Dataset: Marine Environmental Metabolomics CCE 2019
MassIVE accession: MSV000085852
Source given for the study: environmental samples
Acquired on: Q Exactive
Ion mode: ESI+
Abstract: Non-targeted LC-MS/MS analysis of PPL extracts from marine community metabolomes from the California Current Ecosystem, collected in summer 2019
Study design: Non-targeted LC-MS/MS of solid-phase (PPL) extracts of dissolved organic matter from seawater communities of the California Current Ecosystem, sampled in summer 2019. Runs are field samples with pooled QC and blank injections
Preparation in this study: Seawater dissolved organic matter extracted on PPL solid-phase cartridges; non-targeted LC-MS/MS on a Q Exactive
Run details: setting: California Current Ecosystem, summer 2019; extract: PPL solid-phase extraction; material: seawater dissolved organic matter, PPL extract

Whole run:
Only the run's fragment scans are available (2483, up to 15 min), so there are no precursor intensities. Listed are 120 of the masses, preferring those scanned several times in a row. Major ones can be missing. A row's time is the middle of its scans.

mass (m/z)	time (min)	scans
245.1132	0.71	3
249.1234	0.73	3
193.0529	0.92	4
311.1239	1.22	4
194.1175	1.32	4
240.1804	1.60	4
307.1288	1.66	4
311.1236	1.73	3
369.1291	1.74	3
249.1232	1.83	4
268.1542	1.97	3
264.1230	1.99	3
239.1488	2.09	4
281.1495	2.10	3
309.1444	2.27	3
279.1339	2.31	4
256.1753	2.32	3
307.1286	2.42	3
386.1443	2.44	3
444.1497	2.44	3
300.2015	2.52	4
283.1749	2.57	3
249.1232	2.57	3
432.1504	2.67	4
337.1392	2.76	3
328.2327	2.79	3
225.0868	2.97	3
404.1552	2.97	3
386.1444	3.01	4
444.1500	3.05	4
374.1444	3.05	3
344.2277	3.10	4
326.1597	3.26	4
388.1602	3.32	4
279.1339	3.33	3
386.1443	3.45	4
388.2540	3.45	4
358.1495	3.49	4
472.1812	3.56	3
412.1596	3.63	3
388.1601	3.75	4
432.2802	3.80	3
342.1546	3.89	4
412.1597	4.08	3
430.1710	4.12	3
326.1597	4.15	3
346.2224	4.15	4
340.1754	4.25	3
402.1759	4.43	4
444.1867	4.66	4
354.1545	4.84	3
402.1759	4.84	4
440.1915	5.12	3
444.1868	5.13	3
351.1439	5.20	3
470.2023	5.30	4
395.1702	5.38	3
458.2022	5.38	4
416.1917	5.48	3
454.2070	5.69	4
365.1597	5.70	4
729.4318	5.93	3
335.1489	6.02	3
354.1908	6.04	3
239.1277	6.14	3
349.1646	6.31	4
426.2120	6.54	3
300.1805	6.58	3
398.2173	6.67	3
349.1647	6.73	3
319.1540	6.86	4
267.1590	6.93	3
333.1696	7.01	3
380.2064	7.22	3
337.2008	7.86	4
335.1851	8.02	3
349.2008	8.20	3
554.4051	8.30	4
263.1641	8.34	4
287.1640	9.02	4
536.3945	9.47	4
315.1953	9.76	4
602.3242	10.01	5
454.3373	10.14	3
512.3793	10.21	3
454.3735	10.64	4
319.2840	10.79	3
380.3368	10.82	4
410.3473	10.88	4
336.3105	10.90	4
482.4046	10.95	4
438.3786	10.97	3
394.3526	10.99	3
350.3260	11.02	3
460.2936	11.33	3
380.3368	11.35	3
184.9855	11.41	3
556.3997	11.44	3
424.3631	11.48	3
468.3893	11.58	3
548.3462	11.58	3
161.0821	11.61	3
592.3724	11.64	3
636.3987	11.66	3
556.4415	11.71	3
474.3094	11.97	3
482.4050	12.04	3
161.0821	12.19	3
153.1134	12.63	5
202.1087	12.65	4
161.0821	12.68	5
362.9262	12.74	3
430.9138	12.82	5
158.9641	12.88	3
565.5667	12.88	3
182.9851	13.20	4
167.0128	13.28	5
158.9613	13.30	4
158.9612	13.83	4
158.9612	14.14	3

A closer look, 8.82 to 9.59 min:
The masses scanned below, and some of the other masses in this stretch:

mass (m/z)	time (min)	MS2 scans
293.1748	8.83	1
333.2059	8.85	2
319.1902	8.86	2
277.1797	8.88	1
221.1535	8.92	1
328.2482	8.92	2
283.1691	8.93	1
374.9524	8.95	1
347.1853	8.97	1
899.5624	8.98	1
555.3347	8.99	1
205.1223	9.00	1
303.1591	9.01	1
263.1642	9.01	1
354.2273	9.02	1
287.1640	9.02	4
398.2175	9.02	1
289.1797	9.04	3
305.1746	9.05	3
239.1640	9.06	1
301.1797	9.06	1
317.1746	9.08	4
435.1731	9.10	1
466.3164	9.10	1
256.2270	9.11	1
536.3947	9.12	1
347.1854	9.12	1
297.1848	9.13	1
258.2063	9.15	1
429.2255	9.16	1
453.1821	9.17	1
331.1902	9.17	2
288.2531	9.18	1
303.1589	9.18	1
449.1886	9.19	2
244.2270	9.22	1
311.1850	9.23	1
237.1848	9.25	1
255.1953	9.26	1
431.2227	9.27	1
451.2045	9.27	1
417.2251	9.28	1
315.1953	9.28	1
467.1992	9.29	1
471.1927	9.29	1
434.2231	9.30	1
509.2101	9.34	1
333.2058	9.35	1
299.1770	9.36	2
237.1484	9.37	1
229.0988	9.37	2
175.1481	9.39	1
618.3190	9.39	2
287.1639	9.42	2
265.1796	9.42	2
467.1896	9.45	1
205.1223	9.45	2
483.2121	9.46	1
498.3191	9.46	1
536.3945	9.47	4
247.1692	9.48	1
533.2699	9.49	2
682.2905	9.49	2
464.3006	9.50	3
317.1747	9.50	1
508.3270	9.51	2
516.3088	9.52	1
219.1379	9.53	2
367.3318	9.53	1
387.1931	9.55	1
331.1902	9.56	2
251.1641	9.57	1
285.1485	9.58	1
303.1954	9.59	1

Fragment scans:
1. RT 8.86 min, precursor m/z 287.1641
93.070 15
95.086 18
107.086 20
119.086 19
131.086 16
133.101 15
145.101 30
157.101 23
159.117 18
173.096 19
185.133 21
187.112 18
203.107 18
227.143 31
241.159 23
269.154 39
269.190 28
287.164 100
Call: The ion is C18H23O3+.
Assigned peaks:
- 287.164 C18H23O3+ precursor
- 269.154 C18H21O2+ (loss of H2O)
- 241.159 C17H21O+ (loss of CH2O2)
- 227.143 C16H19O+ (loss of C2H4O2)
- 203.107 C13H15O2+ (loss of C5H8O)
- 187.112 C13H15O+
- 185.133 C14H17+
- 173.096 C12H13O+
- 159.117 C12H15+
- 157.101 C12H13+
- 131.086 C10H11+
- 119.086 C9H11+
- 107.086 C8H11+
- 95.086 C7H11+
- 93.070 C7H9+

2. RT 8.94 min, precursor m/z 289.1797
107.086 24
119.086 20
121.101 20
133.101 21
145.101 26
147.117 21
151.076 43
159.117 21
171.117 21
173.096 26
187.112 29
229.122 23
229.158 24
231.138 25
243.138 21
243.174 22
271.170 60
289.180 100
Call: The ion is C18H25O3+.
Assigned peaks:
- 289.180 C18H25O3+ precursor
- 271.170 C18H23O2+ (loss of H2O)
- 243.174 C17H23O+ (loss of CH2O2)
- 243.138 C16H19O2+ (loss of C2H6O)
- 231.138 C15H19O2+ (loss of C3H6O)
- 229.158 C16H21O+ (loss of C2H4O2)
- 229.122 C15H17O2+ (loss of C3H8O)
- 187.112 C13H15O+
- 173.096 C12H13O+
- 171.117 C13H15+
- 159.117 C12H15+
- 151.076 C9H11O2+
- 147.117 C11H15+
- 121.101 C9H13+
- 119.086 C9H11+
- 107.086 C8H11+

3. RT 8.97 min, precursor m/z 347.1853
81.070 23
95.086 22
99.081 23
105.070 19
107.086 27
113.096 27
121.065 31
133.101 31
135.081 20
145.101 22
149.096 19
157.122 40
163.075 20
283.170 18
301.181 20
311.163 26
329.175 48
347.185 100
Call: The ion is C20H27O5+.
Assigned peaks:
- 347.185 C20H27O5+ precursor
- 329.175 C20H25O4+ (loss of H2O)
- 301.181 C19H25O3+ (loss of CH2O2)
- 283.170 C19H23O2+ (loss of CH2O2 + H2O)
- 163.075 C10H11O2+
- 157.122 C9H17O2+
- 149.096 C10H13O+
- 135.081 C9H11O+
- 121.065 C8H9O+
- 113.096 C7H13O+
- 107.086 C8H11+
- 105.070 C8H9+
- 99.081 C6H11O+
- 95.086 C7H11+
- 81.070 C6H9+

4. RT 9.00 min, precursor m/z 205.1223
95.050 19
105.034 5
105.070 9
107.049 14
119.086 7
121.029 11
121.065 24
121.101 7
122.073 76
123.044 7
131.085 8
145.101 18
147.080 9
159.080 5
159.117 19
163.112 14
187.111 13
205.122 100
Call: The ion is C13H17O2+.
Assigned peaks:
- 205.122 C13H17O2+ precursor
- 187.111 C13H15O+ (loss of H2O)
- 163.112 C11H15O+ (loss of C2H2O)
- 159.117 C12H15+ (loss of CH2O2)
- 159.080 C11H11O+ (loss of C2H6O)
- 147.080 C10H11O+ (loss of C3H6O)
- 131.085 C10H11+ (loss of C3H6O2)
- 123.044 C7H7O2+ (loss of C6H10)
- 122.073 C8H10O+•
- 121.101 C9H13+ (loss of C4H4O2)
- 121.065 C8H9O+ (loss of C5H8O)
- 121.029 C7H5O2+ (loss of C6H12)
- 119.086 C9H11+ (loss of C4H6O2)
- 107.049 C7H7O+ (loss of C6H10O)
- 105.070 C8H9+
- 105.034 C7H5O+
- 95.050 C6H7O+

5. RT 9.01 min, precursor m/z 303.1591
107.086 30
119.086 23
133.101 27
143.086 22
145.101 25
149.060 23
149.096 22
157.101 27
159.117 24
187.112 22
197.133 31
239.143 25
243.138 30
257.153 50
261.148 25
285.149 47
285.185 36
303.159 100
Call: The ion is C18H23O4+.
Assigned peaks:
- 303.159 C18H23O4+ precursor
- 285.149 C18H21O3+ (loss of H2O)
- 243.138 C16H19O2+ (loss of C2H4O2)
- 239.143 C17H19O+ (loss of CH2O2 + H2O)
- 197.133 C15H17+
- 187.112 C13H15O+
- 159.117 C12H15+
- 157.101 C12H13+
- 149.096 C10H13O+
- 149.060 C9H9O2+
- 143.086 C11H11+
- 119.086 C9H11+
- 107.086 C8H11+

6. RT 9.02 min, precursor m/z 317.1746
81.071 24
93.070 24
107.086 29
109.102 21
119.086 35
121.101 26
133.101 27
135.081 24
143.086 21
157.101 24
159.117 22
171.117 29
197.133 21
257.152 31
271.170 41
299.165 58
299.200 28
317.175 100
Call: The ion is C19H25O4+.
Assigned peaks:
- 317.175 C19H25O4+ precursor
- 299.165 C19H23O3+ (loss of H2O)
- 271.170 C18H23O2+ (loss of CH2O2)
- 197.133 C15H17+
- 171.117 C13H15+
- 159.117 C12H15+
- 157.101 C12H13+
- 143.086 C11H11+
- 135.081 C9H11O+
- 121.101 C9H13+
- 119.086 C9H11+
- 109.102 C8H13+
- 107.086 C8H11+
- 93.070 C7H9+
- 81.071 C6H9+

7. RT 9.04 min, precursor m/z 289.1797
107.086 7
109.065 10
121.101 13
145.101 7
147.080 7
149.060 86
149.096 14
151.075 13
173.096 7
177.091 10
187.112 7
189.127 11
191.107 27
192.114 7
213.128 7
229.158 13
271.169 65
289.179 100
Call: C18H25O3+; most likely C18H24O3 as [M+H]+. No structure assigned.
Assigned peaks:
- 289.179 C18H25O3+ precursor
- 271.169 C18H23O2+ (loss of H2O)
- 229.158 C16H21O+ (loss of C2H4O2)
- 213.128 C15H17O+ (loss of C3H8O2)
- 191.107 C12H15O2+ (loss of C6H10O)
- 189.127 C13H17O+
- 187.112 C13H15O+
- 177.091 C11H13O2+
- 173.096 C12H13O+
- 151.075 C9H11O2+
- 149.096 C10H13O+
- 149.060 C9H9O2+
- 147.080 C10H11O+
- 121.101 C9H13+
- 109.065 C7H9O+
- 107.086 C8H11+

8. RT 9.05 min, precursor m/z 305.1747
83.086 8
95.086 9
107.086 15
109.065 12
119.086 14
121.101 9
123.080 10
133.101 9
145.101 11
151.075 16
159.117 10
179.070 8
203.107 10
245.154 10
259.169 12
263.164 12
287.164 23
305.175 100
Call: The ion is C18H25O4+.
Assigned peaks:
- 305.175 C18H25O4+ precursor
- 287.164 C18H23O3+ (loss of H2O)
- 263.164 C16H23O3+ (loss of C2H2O)
- 259.169 C17H23O2+ (loss of CH2O2)
- 245.154 C16H21O2+ (loss of C2H4O2)
- 203.107 C13H15O2+
- 179.070 C10H11O3+
- 159.117 C12H15+
- 151.075 C9H11O2+
- 123.080 C8H11O+
- 121.101 C9H13+
- 119.086 C9H11+
- 109.065 C7H9O+
- 107.086 C8H11+
- 95.086 C7H11+
- 83.086 C6H11+

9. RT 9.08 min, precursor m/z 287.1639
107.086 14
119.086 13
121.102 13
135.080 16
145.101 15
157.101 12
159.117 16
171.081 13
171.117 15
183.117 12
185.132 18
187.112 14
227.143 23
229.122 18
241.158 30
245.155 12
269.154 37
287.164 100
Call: The ion is C18H23O3+.
Assigned peaks:
- 287.164 C18H23O3+ precursor
- 269.154 C18H21O2+ (loss of H2O)
- 245.155 C16H21O2+ (loss of C2H2O)
- 241.158 C17H21O+ (loss of CH2O2)
- 229.122 C15H17O2+ (loss of C3H6O)
- 227.143 C16H19O+ (loss of C2H4O2)
- 187.112 C13H15O+
- 185.132 C14H17+
- 183.117 C14H15+
- 171.117 C13H15+
- 171.081 C12H11O+
- 159.117 C12H15+
- 157.101 C12H13+
- 135.080 C9H11O+
- 121.102 C9H13+
- 119.086 C9H11+
- 107.086 C8H11+

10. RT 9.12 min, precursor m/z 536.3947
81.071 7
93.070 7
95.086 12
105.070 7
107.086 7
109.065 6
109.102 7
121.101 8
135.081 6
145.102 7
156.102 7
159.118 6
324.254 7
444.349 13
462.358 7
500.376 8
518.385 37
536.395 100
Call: The ion is C31H54NO6+.
Assigned peaks:
- 536.395 C31H54NO6+ precursor
- 518.385 C31H52NO5+ (loss of H2O)
- 500.376 C31H50NO4+ (loss of 2 H2O)
- 462.358 C28H48NO4+ (loss of C3H6O2)
- 444.349 C28H46NO3+ (loss of C3H8O3)
- 324.254 C19H34NO3+
- 159.118 C12H15+
- 156.102 C8H14NO2+
- 135.081 C9H11O+
- 121.101 C9H13+
- 109.102 C8H13+
- 109.065 C7H9O+
- 107.086 C8H11+
- 105.070 C8H9+
- 95.086 C7H11+
- 93.070 C7H9+
- 81.071 C6H9+

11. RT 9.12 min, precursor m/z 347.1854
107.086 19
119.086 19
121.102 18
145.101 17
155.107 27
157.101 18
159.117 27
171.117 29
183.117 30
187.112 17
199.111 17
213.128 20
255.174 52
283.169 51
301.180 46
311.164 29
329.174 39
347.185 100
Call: The ion is C20H27O5+.
Assigned peaks:
- 347.185 C20H27O5+ precursor
- 329.174 C20H25O4+ (loss of H2O)
- 301.180 C19H25O3+ (loss of CH2O2)
- 283.169 C19H23O2+ (loss of CH2O2 + H2O)
- 255.174 C18H23O+ (loss of C2H4O4)
- 213.128 C15H17O+
- 199.111 C14H15O+
- 187.112 C13H15O+
- 183.117 C14H15+
- 171.117 C13H15+
- 159.117 C12H15+
- 157.101 C12H13+
- 155.107 C9H15O2+
- 121.102 C9H13+
- 119.086 C9H11+
- 107.086 C8H11+

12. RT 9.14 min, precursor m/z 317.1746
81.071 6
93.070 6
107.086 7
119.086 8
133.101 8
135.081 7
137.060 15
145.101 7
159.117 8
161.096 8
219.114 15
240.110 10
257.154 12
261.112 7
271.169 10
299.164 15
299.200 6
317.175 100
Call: The ion is C19H25O4+.
Assigned peaks:
- 317.175 C19H25O4+ precursor
- 299.164 C19H23O3+ (loss of H2O)
- 271.169 C18H23O2+ (loss of CH2O2)
- 261.112 C15H17O4+ (loss of C4H8)
- 257.154 C17H21O2+ (loss of C2H4O2)
- 161.096 C11H13O+
- 159.117 C12H15+
- 137.060 C8H9O2+
- 135.081 C9H11O+
- 119.086 C9H11+
- 107.086 C8H11+
- 93.070 C7H9+
- 81.071 C6H9+

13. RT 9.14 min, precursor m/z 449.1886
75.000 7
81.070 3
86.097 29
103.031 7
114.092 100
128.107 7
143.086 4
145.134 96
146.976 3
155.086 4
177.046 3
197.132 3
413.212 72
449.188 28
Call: Mass differences fit HCl to 413.212. Low-mass fragments fit 145.134 C7H17N2O+, 128.107 C7H14NO+, 114.092 C6H12NO+, 86.097 C5H12N+. Often a marker: 86.097 (leucine or isoleucine immonium); isomers are possible. No confident formula. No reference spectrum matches.

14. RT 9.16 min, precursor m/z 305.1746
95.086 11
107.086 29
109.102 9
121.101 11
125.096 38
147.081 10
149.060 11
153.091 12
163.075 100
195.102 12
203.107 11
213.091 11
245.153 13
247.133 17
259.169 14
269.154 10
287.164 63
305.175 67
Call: The ion is C18H25O4+.
Assigned peaks:
- 305.175 C18H25O4+ precursor
- 287.164 C18H23O3+ (loss of H2O)
- 269.154 C18H21O2+ (loss of 2 H2O)
- 259.169 C17H23O2+ (loss of CH2O2)
- 247.133 C15H19O3+ (loss of C3H6O)
- 245.153 C16H21O2+ (loss of C2H4O2)
- 203.107 C13H15O2+
- 195.102 C11H15O3+
- 163.075 C10H11O2+
- 153.091 C9H13O2+
- 149.060 C9H9O2+
- 147.081 C10H11O+
- 125.096 C8H13O+
- 121.101 C9H13+
- 109.102 C8H13+
- 107.086 C8H11+
- 95.086 C7H11+

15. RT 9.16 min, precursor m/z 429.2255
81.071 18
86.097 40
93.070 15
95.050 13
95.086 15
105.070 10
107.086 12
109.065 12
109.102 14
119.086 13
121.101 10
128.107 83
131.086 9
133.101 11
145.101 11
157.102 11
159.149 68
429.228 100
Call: Low-mass fragments fit 159.149 C8H19N2O+, 157.102 C12H13+, 131.086 C10H11+, 128.107 C7H14NO+, 121.101 C9H13+, 119.086 C9H11+, 109.102 C8H13+, 109.065 C7H9O+, 107.086 C8H11+, 105.070 C8H9+, 95.086 C7H11+, 95.050 C6H7O+, 93.070 C7H9+, 86.097 C5H12N+, 81.071 C6H9+. Often a marker: 86.097 (leucine or isoleucine immonium); isomers are possible. Candidate ion formulas, none certain: C21H29N6O4+ 0.09. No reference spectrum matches.

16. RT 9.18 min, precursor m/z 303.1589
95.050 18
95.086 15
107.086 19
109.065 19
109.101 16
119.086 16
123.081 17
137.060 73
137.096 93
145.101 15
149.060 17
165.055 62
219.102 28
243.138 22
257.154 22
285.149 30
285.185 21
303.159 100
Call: The ion is C18H23O4+.
Assigned peaks:
- 303.159 C18H23O4+ precursor
- 285.149 C18H21O3+ (loss of H2O)
- 257.154 C17H21O2+ (loss of CH2O2)
- 243.138 C16H19O2+ (loss of C2H4O2)
- 219.102 C13H15O3+ (loss of C5H8O)
- 165.055 C9H9O3+
- 149.060 C9H9O2+
- 137.096 C9H13O+
- 137.060 C8H9O2+
- 123.081 C8H11O+
- 119.086 C9H11+
- 109.101 C8H13+
- 109.065 C7H9O+
- 107.086 C8H11+
- 95.086 C7H11+
- 95.050 C6H7O+

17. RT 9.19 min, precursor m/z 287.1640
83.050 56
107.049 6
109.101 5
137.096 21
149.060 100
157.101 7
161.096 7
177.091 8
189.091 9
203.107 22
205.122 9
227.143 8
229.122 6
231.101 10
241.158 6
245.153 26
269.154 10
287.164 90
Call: The ion is C18H23O3+.
Assigned peaks:
- 287.164 C18H23O3+ precursor
- 269.154 C18H21O2+ (loss of H2O)
- 245.153 C16H21O2+ (loss of C2H2O)
- 241.158 C17H21O+ (loss of CH2O2)
- 231.101 C14H15O3+ (loss of C4H8)
- 229.122 C15H17O2+ (loss of C3H6O)
- 227.143 C16H19O+ (loss of C2H4O2)
- 205.122 C13H17O2+ (loss of C5H6O)
- 203.107 C13H15O2+ (loss of C5H8O)
- 189.091 C12H13O2+ (loss of C6H10O)
- 177.091 C11H13O2+
- 161.096 C11H13O+
- 157.101 C12H13+
- 149.060 C9H9O2+
- 137.096 C9H13O+
- 109.101 C8H13+
- 107.049 C7H7O+
- 83.050 C5H7O+

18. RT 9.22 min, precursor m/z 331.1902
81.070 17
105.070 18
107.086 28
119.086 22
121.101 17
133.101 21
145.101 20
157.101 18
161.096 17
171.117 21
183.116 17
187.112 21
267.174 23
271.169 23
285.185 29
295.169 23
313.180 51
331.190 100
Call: The ion is C20H27O4+.
Assigned peaks:
- 331.190 C20H27O4+ precursor
- 313.180 C20H25O3+ (loss of H2O)
- 295.169 C20H23O2+ (loss of 2 H2O)
- 285.185 C19H25O2+ (loss of CH2O2)
- 271.169 C18H23O2+ (loss of C2H4O2)
- 267.174 C19H23O+ (loss of CH2O2 + H2O)
- 187.112 C13H15O+
- 183.116 C14H15+
- 171.117 C13H15+
- 161.096 C11H13O+
- 157.101 C12H13+
- 121.101 C9H13+
- 119.086 C9H11+
- 107.086 C8H11+
- 105.070 C8H9+
- 81.070 C6H9+

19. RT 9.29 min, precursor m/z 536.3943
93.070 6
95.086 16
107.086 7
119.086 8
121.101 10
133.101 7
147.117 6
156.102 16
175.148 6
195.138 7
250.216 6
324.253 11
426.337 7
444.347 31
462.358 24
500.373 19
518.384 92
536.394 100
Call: The ion is C31H54NO6+.
Assigned peaks:
- 536.394 C31H54NO6+ precursor
- 518.384 C31H52NO5+ (loss of H2O)
- 500.373 C31H50NO4+ (loss of 2 H2O)
- 462.358 C28H48NO4+ (loss of C3H6O2)
- 444.347 C28H46NO3+ (loss of C3H8O3)
- 426.337 C28H44NO2+
- 324.253 C19H34NO3+
- 250.216 C16H28NO+
- 195.138 C12H19O2+
- 175.148 C13H19+
- 156.102 C8H14NO2+
- 147.117 C11H15+
- 121.101 C9H13+
- 119.086 C9H11+
- 107.086 C8H11+
- 95.086 C7H11+
- 93.070 C7H9+

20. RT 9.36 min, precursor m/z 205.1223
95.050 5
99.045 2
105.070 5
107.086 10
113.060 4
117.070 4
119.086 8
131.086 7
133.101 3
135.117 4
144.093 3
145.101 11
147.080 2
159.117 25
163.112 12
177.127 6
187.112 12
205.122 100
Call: The ion is C13H17O2+.
Assigned peaks:
- 205.122 C13H17O2+ precursor
- 187.112 C13H15O+ (loss of H2O)
- 177.127 C12H17O+ (loss of CO)
- 163.112 C11H15O+ (loss of C2H2O)
- 159.117 C12H15+ (loss of CH2O2)
- 147.080 C10H11O+ (loss of C3H6O)
- 144.093 C11H12+•
- 135.117 C10H15+ (loss of C3H2O2)
- 131.086 C10H11+ (loss of C3H6O2)
- 119.086 C9H11+ (loss of C4H6O2)
- 117.070 C9H9+ (loss of C4H8O2)
- 113.060 C6H9O2+ (loss of C7H8)
- 107.086 C8H11+ (loss of C5H6O2)
- 105.070 C8H9+
- 99.045 C5H7O2+
- 95.050 C6H7O+

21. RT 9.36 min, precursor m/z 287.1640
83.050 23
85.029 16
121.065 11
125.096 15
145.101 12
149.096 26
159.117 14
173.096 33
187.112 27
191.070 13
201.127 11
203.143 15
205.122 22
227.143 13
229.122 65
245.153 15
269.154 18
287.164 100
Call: The ion is C18H23O3+.
Assigned peaks:
- 287.164 C18H23O3+ precursor
- 269.154 C18H21O2+ (loss of H2O)
- 245.153 C16H21O2+ (loss of C2H2O)
- 229.122 C15H17O2+ (loss of C3H6O)
- 227.143 C16H19O+ (loss of C2H4O2)
- 205.122 C13H17O2+ (loss of C5H6O)
- 203.143 C14H19O+ (loss of C4H4O2)
- 201.127 C14H17O+ (loss of C4H6O2)
- 191.070 C11H11O3+ (loss of C7H12)
- 187.112 C13H15O+
- 173.096 C12H13O+
- 159.117 C12H15+
- 149.096 C10H13O+
- 125.096 C8H13O+
- 121.065 C8H9O+
- 85.029 C4H5O2+
- 83.050 C5H7O+

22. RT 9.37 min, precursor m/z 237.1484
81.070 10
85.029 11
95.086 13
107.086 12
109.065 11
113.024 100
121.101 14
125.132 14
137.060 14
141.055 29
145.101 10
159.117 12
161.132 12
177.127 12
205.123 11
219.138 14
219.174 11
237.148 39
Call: The ion is C14H21O3+.
Assigned peaks:
- 237.148 C14H21O3+ precursor
- 219.138 C14H19O2+ (loss of H2O)
- 205.123 C13H17O2+ (loss of CH4O)
- 177.127 C12H17O+ (loss of C2H4O2)
- 161.132 C12H17+ (loss of C2H4O3)
- 159.117 C12H15+ (loss of C2H6O3)
- 141.055 C7H9O3+ (loss of C7H12)
- 137.060 C8H9O2+
- 125.132 C9H17+
- 121.101 C9H13+
- 113.024 C5H5O3+
- 109.065 C7H9O+
- 107.086 C8H11+
- 95.086 C7H11+
- 85.029 C4H5O2+
- 81.070 C6H9+

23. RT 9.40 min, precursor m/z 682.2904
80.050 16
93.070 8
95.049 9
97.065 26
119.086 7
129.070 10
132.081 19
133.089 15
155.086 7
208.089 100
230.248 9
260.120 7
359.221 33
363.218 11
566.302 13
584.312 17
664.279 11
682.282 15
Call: Formula only (level 4): C33H49NO10P2, [M+H]+.
Assigned peaks:
- 664.279 C33H48NO9P2+ (loss of H2O)
- 363.218 C21H31O5+
- 359.221 C15H36O7P+
- 230.248 C14H32NO+
- 155.086 C12H11+
- 132.081 C9H10N+
- 129.070 C10H9+
- 119.086 C9H11+
- 97.065 C6H9O+
- 95.049 C6H7O+
- 93.070 C7H9+
- 80.050 C5H6N+

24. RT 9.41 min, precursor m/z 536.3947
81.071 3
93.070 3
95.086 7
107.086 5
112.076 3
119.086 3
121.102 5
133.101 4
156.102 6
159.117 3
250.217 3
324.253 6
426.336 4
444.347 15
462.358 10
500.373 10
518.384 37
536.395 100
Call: The ion is C31H54NO6+.
Assigned peaks:
- 536.395 C31H54NO6+ precursor
- 518.384 C31H52NO5+ (loss of H2O)
- 500.373 C31H50NO4+ (loss of 2 H2O)
- 462.358 C28H48NO4+ (loss of C3H6O2)
- 444.347 C28H46NO3+ (loss of C3H8O3)
- 426.336 C28H44NO2+
- 324.253 C19H34NO3+
- 250.217 C16H28NO+
- 159.117 C12H15+
- 156.102 C8H14NO2+
- 121.102 C9H13+
- 119.086 C9H11+
- 112.076 C6H10NO+
- 107.086 C8H11+
- 95.086 C7H11+
- 93.070 C7H9+
- 81.071 C6H9+

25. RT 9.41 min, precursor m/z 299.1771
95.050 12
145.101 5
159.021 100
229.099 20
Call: Candidate ion formulas, none certain: C16H28O3P+ 0.70. Top candidate: [M+H]+ of C16H27O3P. Under C16H28O3P+: peaks explained: 229.099 C11H18O3P+, 159.021 C6H8O3P+. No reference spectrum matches.

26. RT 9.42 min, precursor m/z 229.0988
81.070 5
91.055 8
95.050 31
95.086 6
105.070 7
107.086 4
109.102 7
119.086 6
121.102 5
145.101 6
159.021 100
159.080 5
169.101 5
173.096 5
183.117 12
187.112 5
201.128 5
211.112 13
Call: Best ion formula, uncertain: C13H18KO+. This ion alone may not settle the call.
Assigned peaks:
- 159.021 C8H8KO+ (loss of C5H10)
- 121.102 C9H13+
- 119.086 C9H11+
- 109.102 C8H13+
- 107.086 C8H11+
- 105.070 C8H9+
- 95.086 C7H11+
- 95.050 C6H7O+
- 91.055 C7H7+
- 81.070 C6H9+

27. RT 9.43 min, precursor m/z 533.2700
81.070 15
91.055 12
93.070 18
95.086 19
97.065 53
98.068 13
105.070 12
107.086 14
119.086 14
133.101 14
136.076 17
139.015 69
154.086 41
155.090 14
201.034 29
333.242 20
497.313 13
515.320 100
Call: Low-mass fragments fit 154.086 C8H12NO2+, 136.076 C8H10NO+, 119.086 C9H11+, 107.086 C8H11+, 105.070 C8H9+, 97.065 C6H9O+, 95.086 C7H11+, 93.070 C7H9+, 91.055 C7H7+, 81.070 C6H9+. Often a marker: 136.076 (tyrosine immonium); isomers are possible. No confident formula. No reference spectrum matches.

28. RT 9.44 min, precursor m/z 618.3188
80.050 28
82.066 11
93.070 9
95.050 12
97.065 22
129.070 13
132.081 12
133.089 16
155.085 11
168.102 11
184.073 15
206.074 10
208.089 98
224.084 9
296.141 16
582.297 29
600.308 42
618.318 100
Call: Candidate ion formulas, none certain: C33H49NO8P+ 0.83; C35H44N3O7+ 0.12. Top candidate: [M+H]+ of C33H48NO8P. Under C33H49NO8P+: assigned product ions: 600.308 C33H47NO7P+, 582.297 C33H45NO6P+, 296.141 C15H23NO3P+, 184.073 C5H15NO4P+, 168.102 C9H14NO2+, 155.085 C12H11+, 132.081 C9H10N+, 129.070 C10H9+, 97.065 C6H9O+, 95.050 C6H7O+, 93.070 C7H9+, 82.066 C5H8N+, 80.050 C5H6N+. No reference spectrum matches.

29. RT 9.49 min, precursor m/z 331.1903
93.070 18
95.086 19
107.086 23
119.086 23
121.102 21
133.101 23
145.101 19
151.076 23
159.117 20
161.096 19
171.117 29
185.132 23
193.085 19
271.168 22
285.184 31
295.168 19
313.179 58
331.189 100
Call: The ion is C20H27O4+.
Assigned peaks:
- 331.189 C20H27O4+ precursor
- 193.085 C11H13O3+
- 185.132 C14H17+
- 171.117 C13H15+
- 161.096 C11H13O+
- 159.117 C12H15+
- 151.076 C9H11O2+
- 121.102 C9H13+
- 119.086 C9H11+
- 107.086 C8H11+
- 95.086 C7H11+
- 93.070 C7H9+

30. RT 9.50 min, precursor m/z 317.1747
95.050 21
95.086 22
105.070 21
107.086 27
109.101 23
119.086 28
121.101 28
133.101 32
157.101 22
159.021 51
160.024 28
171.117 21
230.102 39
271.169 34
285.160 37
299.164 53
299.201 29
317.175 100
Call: Best ion formula, uncertain: C19H25O4+.
Assigned peaks:
- 317.175 C19H25O4+ precursor
- 299.164 C19H23O3+ (loss of H2O)
- 271.169 C18H23O2+ (loss of CH2O2)
- 171.117 C13H15+
- 157.101 C12H13+
- 121.101 C9H13+
- 119.086 C9H11+
- 109.101 C8H13+
- 107.086 C8H11+
- 105.070 C8H9+
- 95.086 C7H11+
- 95.050 C6H7O+

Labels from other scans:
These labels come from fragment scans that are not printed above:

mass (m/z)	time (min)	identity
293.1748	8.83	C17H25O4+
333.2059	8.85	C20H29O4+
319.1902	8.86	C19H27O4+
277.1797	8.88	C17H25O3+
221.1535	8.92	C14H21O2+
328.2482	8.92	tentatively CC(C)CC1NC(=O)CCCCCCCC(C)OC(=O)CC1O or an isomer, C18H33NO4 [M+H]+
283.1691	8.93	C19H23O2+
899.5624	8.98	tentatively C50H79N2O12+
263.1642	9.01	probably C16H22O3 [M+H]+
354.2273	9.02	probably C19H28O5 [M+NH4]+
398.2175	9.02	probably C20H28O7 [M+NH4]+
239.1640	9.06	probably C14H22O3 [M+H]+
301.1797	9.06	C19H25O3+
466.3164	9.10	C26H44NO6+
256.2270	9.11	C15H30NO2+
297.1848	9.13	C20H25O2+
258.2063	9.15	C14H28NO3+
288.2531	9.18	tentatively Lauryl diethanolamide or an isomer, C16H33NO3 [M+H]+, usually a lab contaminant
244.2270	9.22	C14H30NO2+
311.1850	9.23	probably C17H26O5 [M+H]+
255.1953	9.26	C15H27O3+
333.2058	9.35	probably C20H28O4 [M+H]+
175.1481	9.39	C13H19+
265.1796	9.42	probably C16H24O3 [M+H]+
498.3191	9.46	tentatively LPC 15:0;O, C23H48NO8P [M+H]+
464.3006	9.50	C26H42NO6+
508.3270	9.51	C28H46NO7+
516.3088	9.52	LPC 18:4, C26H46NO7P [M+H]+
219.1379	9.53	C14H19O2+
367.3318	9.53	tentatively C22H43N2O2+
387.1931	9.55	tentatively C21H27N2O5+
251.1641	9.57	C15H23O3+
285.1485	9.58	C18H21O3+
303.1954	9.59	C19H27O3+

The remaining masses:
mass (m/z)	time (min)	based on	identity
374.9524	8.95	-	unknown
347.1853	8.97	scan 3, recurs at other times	C20H27O5+ (perhaps background, or a peak's tail)
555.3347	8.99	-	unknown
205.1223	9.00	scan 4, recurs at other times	C13H17O2+ (perhaps background, or a peak's tail)
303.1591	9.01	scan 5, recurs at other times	C18H23O4+ (perhaps background, or a peak's tail)
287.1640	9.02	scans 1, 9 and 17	C18H23O3+
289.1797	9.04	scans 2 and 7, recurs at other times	probably C18H24O3 [M+H]+ (perhaps background, or a peak's tail)
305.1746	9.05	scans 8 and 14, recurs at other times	C18H25O4+ (perhaps background, or a peak's tail)
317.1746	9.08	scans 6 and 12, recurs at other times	C19H25O4+ (perhaps background, or a peak's tail)
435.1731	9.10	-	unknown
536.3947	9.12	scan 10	C31H54NO6+
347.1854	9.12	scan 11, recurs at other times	C20H27O5+ (perhaps background, or a peak's tail)
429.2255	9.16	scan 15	unknown
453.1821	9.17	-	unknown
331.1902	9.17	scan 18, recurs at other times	C20H27O4+ (perhaps background, or a peak's tail)
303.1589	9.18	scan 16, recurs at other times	C18H23O4+ (perhaps background, or a peak's tail)
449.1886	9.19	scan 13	unknown
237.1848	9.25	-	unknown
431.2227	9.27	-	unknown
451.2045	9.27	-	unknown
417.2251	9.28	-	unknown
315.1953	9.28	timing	probably [M+H-H2O]+ of the molecule that gives 333.2058 (C20H28O4)
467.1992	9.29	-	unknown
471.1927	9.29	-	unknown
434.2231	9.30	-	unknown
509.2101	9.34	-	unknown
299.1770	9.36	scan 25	unknown
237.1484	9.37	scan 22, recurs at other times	C14H21O3+ (perhaps background, or a peak's tail)
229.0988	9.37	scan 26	tentatively C13H18KO+
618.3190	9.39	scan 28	unknown
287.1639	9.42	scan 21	C18H23O3+
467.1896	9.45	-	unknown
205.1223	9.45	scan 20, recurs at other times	C13H17O2+ (perhaps background, or a peak's tail)
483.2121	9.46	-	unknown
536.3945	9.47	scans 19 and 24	C31H54NO6+
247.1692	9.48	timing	probably [M+H-H2O]+ of the molecule that gives 265.1796 (C16H24O3)
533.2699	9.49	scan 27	unknown
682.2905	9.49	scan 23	probably C33H49NO10P2 [M+H]+
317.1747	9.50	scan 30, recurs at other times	tentatively C19H25O4+ (perhaps background, or a peak's tail)
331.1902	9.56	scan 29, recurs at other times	C20H27O4+ (perhaps background, or a peak's tail)

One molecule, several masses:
- At 9.35 min, 2 masses probably come from one molecule, C20H28O4: 333.2058 [M+H]+ and 315.1953 [M+H-H2O]+.
- At 9.42 min, 2 masses probably come from one molecule, C16H24O3: 265.1796 [M+H]+ and 247.1692 [M+H-H2O]+.